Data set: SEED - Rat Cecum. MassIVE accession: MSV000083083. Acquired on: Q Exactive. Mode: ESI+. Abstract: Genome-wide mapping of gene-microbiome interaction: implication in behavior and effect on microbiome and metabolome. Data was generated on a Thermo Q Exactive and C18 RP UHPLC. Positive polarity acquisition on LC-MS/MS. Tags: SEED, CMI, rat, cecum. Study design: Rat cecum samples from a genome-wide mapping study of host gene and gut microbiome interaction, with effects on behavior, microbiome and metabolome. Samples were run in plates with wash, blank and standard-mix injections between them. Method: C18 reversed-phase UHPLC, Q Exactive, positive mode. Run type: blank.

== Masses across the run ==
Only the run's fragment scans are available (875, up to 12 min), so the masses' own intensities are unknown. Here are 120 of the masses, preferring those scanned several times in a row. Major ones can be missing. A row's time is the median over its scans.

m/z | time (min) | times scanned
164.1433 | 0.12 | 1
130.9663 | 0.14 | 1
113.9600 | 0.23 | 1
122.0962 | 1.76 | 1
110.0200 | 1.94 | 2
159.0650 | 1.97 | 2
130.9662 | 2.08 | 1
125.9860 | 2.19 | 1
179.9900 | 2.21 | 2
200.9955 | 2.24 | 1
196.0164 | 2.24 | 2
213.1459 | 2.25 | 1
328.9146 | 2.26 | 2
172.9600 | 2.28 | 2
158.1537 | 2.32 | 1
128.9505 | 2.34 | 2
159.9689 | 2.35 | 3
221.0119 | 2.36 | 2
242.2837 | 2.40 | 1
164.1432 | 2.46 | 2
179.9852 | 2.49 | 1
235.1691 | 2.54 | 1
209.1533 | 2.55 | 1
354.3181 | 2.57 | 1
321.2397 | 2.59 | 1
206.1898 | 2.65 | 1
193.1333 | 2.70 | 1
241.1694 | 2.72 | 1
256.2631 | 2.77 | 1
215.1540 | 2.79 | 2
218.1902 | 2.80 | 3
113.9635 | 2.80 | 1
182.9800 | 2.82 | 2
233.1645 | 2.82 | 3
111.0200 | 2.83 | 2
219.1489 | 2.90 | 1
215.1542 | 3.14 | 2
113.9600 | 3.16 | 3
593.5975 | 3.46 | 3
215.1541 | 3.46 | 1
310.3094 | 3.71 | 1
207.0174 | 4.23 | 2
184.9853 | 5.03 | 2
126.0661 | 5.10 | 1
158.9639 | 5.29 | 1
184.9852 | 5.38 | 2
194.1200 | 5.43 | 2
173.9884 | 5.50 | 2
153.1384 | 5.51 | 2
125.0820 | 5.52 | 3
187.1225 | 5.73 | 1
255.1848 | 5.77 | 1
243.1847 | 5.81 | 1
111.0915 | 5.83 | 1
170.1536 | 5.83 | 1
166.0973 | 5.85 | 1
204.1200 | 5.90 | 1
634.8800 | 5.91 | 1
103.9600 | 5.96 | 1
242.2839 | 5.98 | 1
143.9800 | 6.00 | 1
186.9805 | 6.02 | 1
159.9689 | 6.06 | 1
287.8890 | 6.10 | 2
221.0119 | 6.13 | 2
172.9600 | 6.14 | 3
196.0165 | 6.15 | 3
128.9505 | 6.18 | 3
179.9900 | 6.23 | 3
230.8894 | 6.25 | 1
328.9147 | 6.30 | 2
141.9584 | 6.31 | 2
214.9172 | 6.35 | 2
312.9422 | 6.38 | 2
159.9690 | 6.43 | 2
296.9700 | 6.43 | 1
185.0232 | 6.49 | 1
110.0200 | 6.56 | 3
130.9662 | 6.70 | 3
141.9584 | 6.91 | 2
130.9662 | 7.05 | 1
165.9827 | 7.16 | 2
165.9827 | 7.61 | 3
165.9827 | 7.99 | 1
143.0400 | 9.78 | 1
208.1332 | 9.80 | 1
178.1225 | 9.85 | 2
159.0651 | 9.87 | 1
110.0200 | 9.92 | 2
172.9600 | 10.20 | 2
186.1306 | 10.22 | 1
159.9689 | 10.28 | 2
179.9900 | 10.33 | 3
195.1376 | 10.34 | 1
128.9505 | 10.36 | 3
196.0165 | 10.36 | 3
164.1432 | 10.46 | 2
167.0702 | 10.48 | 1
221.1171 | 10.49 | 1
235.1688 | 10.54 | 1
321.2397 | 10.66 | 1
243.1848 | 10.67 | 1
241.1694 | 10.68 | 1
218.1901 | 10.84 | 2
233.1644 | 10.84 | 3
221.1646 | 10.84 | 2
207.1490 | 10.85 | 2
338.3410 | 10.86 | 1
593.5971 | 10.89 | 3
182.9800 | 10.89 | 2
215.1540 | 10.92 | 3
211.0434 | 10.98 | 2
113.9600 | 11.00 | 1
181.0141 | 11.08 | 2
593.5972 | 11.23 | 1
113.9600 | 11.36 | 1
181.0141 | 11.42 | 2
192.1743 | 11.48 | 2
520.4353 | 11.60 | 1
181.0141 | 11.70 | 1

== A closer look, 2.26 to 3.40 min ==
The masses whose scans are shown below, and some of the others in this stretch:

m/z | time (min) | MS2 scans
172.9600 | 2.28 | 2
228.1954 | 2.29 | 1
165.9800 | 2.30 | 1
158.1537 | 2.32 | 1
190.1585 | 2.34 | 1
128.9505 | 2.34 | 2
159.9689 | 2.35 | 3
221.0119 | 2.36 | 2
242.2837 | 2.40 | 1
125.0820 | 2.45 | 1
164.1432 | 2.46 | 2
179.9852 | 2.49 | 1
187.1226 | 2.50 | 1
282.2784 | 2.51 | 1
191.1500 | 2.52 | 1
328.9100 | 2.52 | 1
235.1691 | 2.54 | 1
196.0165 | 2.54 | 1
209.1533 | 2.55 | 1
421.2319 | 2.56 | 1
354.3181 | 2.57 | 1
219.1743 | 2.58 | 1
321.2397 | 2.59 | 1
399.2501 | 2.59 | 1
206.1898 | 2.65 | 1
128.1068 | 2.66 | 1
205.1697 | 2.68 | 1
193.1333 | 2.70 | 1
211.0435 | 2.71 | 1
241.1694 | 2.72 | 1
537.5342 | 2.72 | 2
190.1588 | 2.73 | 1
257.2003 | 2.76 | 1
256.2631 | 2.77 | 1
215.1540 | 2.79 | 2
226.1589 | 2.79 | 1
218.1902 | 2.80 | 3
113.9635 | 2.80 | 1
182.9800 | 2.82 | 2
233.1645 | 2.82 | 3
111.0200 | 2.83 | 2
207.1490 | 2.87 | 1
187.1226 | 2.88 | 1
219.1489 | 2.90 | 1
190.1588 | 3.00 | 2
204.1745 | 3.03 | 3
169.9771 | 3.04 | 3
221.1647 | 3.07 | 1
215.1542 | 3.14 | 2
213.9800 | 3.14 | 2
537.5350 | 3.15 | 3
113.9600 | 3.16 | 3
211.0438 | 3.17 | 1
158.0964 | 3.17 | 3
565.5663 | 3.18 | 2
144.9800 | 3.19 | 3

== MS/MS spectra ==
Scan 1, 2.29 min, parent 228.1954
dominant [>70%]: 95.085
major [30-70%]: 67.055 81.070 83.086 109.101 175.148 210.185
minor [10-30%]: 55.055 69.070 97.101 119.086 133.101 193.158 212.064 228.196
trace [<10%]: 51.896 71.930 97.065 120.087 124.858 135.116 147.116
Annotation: Ion formula C13H26NO2+; adduct and structure open.
Peaks:
  55.055 C4H7+
  67.055 C5H7+
  69.070 C5H9+
  81.070 C6H9+
  83.086 C6H11+
  95.085 C7H11+
  97.065 C6H9O+
  97.101 C7H13+
  109.101 C8H13+
  119.086 C9H11+
  133.101 C10H13+
  135.116 C10H15+
  147.116 C11H15+
  175.148 C13H19+ (2 H2O + NH3 lost)
  193.158 C13H21O+ (H2O + NH3 lost)
  210.185 C13H24NO+ (H2O lost)
  228.196 precursor

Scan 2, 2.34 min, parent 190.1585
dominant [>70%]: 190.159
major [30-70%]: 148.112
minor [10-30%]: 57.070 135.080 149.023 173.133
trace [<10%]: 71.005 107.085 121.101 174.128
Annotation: Ion formula C13H20N+; adduct and structure open.
Peaks:
  57.070 C4H9+
  107.085 C8H11+ (C5H9N lost)
  121.101 C9H13+ (C4H7N lost)
  148.112 C10H14N+ (C3H6 lost)
  173.133 C13H17+ (NH3 lost)
  174.128 C12H16N+ (CH4 lost)
  190.159 precursor

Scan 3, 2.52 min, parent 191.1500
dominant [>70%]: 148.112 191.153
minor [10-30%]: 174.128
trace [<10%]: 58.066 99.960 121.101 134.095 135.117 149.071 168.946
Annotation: Not annotated.

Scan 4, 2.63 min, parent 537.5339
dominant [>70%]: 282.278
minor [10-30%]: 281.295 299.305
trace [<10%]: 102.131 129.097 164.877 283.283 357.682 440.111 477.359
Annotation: Likely formula C34H68N2O2 ([M+H]+, ion C34H69N2O2+).
Ranked candidates for C34H68N2O2 [M+H]+:
  0.57 N-[2-(hexadecanoylamino)ethyl]hexadecanamide, CCCCCCCCCCCCCCCC(=O)NCCNC(=O)CCCCCCCCCCCCCCC
  0.43 none of these
Peaks:
  281.295 C18H37N2+
  282.278 C18H36NO+
  299.305 C18H39N2O+

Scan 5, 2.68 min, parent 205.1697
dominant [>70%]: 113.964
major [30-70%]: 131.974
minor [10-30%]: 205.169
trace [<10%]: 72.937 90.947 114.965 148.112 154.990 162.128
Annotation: Ion formula C13H21N2+; adduct and structure open. This scan alone may not settle the call. Much of the strong signal is not assigned to this ion.

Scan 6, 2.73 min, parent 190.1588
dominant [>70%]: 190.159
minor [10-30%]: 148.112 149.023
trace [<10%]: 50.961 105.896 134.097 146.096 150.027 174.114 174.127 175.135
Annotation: Ion formula C13H20N+; adduct and structure open.
Peaks:
  134.097 C9H12N+ (C4H8 lost)
  146.096 C10H12N+ (C3H8 lost)
  148.112 C10H14N+ (C3H6 lost)
  174.127 C12H16N+ (CH4 lost)
  190.159 precursor

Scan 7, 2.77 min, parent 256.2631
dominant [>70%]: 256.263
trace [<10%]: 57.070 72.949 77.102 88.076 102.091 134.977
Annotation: Likely formula C16H33NO ([M+H]+, ion C16H34NO+).
Ranked candidates for C16H33NO [M+H]+:
  0.21 Palmitamide, CCCCCCCCCCCCCCCC(N)=O
  0.04 4-Dodecylmorpholine, CCCCCCCCCCCCN1CCOCC1
  0.75 none of these
Peaks:
  57.070 C4H9+
  88.076 C4H10NO+
  102.091 C5H12NO+
  256.263 precursor

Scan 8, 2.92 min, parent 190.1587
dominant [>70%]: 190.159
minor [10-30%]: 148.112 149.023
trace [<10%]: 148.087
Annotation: Ion formula C13H20N+; adduct and structure open.

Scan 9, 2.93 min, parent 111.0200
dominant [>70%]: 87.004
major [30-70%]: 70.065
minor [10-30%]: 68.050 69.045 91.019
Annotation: Not annotated.

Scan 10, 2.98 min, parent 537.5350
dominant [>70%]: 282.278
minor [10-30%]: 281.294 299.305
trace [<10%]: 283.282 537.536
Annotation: Likely formula C34H68N2O2 ([M+H]+, ion C34H69N2O2+).
Ranked candidates for C34H68N2O2 [M+H]+:
  0.58 N-[2-(hexadecanoylamino)ethyl]hexadecanamide, CCCCCCCCCCCCCCCC(=O)NCCNC(=O)CCCCCCCCCCCCCCC
  0.42 none of these
Peaks:
  281.294 C18H37N2+
  282.278 C18H36NO+
  299.305 C18H39N2O+
  537.536 precursor

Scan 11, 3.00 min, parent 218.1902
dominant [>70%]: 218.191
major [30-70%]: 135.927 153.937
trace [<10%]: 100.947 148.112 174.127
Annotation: Best ion formula, uncertain: C15H24N+. This scan alone may not settle the call.

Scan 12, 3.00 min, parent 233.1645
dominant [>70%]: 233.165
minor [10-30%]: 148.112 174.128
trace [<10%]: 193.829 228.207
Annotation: Likely formula C14H20N2O ([M+H]+, ion C14H21N2O+).
Peaks:
  148.112 C10H14N+ (C4H7NO lost)
  174.128 C12H16N+ (C2H5NO lost)
  233.165 precursor

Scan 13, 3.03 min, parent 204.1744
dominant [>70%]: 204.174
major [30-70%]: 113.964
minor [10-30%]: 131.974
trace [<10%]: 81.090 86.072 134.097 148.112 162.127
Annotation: Best ion formula, uncertain: C14H22N+. This scan alone may not settle the call.

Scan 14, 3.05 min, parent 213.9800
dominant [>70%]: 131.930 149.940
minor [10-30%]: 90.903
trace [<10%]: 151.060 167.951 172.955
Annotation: Likely inorganic or metal-containing ion.

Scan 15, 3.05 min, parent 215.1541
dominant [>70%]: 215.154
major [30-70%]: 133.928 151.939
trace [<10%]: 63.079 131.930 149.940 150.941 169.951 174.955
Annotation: Likely inorganic or metal-containing ion.

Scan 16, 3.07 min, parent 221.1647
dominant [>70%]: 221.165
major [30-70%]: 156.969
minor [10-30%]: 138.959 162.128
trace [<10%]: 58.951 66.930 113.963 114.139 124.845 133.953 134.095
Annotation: Likely inorganic or metal-containing ion. This scan alone may not settle the call.

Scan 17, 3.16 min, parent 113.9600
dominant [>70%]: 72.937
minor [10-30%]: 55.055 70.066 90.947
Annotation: Likely inorganic or metal-containing ion.

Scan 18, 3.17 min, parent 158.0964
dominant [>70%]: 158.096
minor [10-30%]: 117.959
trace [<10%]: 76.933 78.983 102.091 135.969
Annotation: Likely inorganic or metal-containing ion. This scan alone may not settle the call.

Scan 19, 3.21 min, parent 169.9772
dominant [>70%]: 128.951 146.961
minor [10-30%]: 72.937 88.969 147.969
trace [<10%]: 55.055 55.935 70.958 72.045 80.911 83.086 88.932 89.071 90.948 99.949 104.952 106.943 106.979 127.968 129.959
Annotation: Likely inorganic or metal-containing ion.

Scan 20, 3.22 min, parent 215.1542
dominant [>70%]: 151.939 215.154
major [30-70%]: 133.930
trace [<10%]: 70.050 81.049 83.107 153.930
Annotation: Likely inorganic or metal-containing ion. This scan alone may not settle the call.

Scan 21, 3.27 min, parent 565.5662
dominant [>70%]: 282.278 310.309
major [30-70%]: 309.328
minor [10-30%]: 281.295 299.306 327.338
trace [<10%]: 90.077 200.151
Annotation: Likely formula C36H72N2O2 ([M+H]+, ion C36H73N2O2+). Likely class: Fatty Acyls.
Ranked candidates for C36H72N2O2 [M+H]+:
  0.56 N-[2-(hexadecanoylamino)ethyl]octadecanamide, CCCCCCCCCCCCCCCCCC(=O)NCCNC(=O)CCCCCCCCCCCCCCC
  0.44 none of these
Peaks:
  281.295 C18H37N2+
  282.278 C18H36NO+
  299.306 C18H39N2O+
  310.309 C20H40NO+
  327.338 C20H43N2O+

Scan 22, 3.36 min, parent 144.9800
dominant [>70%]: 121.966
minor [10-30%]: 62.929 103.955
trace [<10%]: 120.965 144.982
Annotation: Likely inorganic or metal-containing ion. This scan alone may not settle the call.

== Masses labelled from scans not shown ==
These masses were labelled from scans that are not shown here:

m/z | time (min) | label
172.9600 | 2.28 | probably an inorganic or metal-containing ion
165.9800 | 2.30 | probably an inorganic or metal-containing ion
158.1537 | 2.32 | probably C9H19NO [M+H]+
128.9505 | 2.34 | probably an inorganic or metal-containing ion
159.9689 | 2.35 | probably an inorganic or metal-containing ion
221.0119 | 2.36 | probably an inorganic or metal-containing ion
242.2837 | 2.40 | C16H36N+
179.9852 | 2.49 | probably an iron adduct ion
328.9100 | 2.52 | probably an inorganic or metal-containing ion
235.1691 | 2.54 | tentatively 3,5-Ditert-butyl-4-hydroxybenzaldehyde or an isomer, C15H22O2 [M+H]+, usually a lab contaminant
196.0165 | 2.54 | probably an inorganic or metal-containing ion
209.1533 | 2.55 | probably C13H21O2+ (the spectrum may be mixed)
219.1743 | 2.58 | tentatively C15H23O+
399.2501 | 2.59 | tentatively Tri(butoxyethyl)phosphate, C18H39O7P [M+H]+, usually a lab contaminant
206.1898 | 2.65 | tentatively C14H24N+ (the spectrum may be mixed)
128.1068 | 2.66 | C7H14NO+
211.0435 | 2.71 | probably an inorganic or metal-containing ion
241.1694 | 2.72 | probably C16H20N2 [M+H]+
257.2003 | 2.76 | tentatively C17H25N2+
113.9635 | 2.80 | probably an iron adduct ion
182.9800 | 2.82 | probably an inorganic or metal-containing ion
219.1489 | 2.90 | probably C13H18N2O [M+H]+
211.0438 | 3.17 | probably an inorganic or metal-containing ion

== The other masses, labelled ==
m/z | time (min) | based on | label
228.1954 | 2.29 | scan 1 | C13H26NO2+
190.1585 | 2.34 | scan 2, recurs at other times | C13H20N+ (perhaps background, or a peak's tail)
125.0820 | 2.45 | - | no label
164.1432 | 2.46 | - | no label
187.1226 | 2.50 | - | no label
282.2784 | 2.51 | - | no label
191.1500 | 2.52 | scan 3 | no label
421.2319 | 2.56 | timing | probably [M+Na]+ of the molecule that gives 399.2501 (tentatively Tri(butoxyethyl)phosphate), usually a lab contaminant
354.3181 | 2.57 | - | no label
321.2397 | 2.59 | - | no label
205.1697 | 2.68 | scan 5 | probably C13H21N2+ (the spectrum may be mixed)
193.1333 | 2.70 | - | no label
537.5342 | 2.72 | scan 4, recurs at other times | probably C34H68N2O2 [M+H]+ (perhaps background, or a peak's tail)
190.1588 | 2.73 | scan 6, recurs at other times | C13H20N+ (perhaps background, or a peak's tail)
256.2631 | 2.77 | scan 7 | probably C16H33NO [M+H]+
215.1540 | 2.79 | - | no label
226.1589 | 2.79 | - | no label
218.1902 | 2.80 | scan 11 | tentatively C15H24N+
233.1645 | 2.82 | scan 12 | probably C14H20N2O [M+H]+
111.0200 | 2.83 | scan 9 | no label
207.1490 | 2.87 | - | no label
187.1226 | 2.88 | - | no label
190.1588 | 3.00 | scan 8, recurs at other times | probably C13H20N+ (perhaps background, or a peak's tail)
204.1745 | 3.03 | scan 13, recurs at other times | tentatively C14H22N+ (perhaps background, or a peak's tail)
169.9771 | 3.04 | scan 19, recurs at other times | probably an inorganic or metal-containing ion (perhaps background, or a peak's tail)
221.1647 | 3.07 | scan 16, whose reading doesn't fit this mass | no label
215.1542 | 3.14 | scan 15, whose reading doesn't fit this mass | no label
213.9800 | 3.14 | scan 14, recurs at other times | probably an inorganic or metal-containing ion (perhaps background, or a peak's tail)
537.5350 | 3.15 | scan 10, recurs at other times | probably C34H68N2O2 [M+H]+ (perhaps background, or a peak's tail)
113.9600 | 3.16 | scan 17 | probably an inorganic or metal-containing ion
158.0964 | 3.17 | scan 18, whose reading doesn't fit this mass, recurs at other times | no label (perhaps background, or a peak's tail)
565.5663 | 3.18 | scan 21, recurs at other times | probably C36H72N2O2 [M+H]+ (perhaps background, or a peak's tail)
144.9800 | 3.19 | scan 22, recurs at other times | probably an inorganic or metal-containing ion (perhaps background, or a peak's tail)

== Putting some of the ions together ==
- At 2.59 min, 2 masses probably come from one molecule, tentatively Tri(butoxyethyl)phosphate (C18H39O7P), usually a lab contaminant: 399.2501 [M+H]+ and 421.2319 [M+Na]+.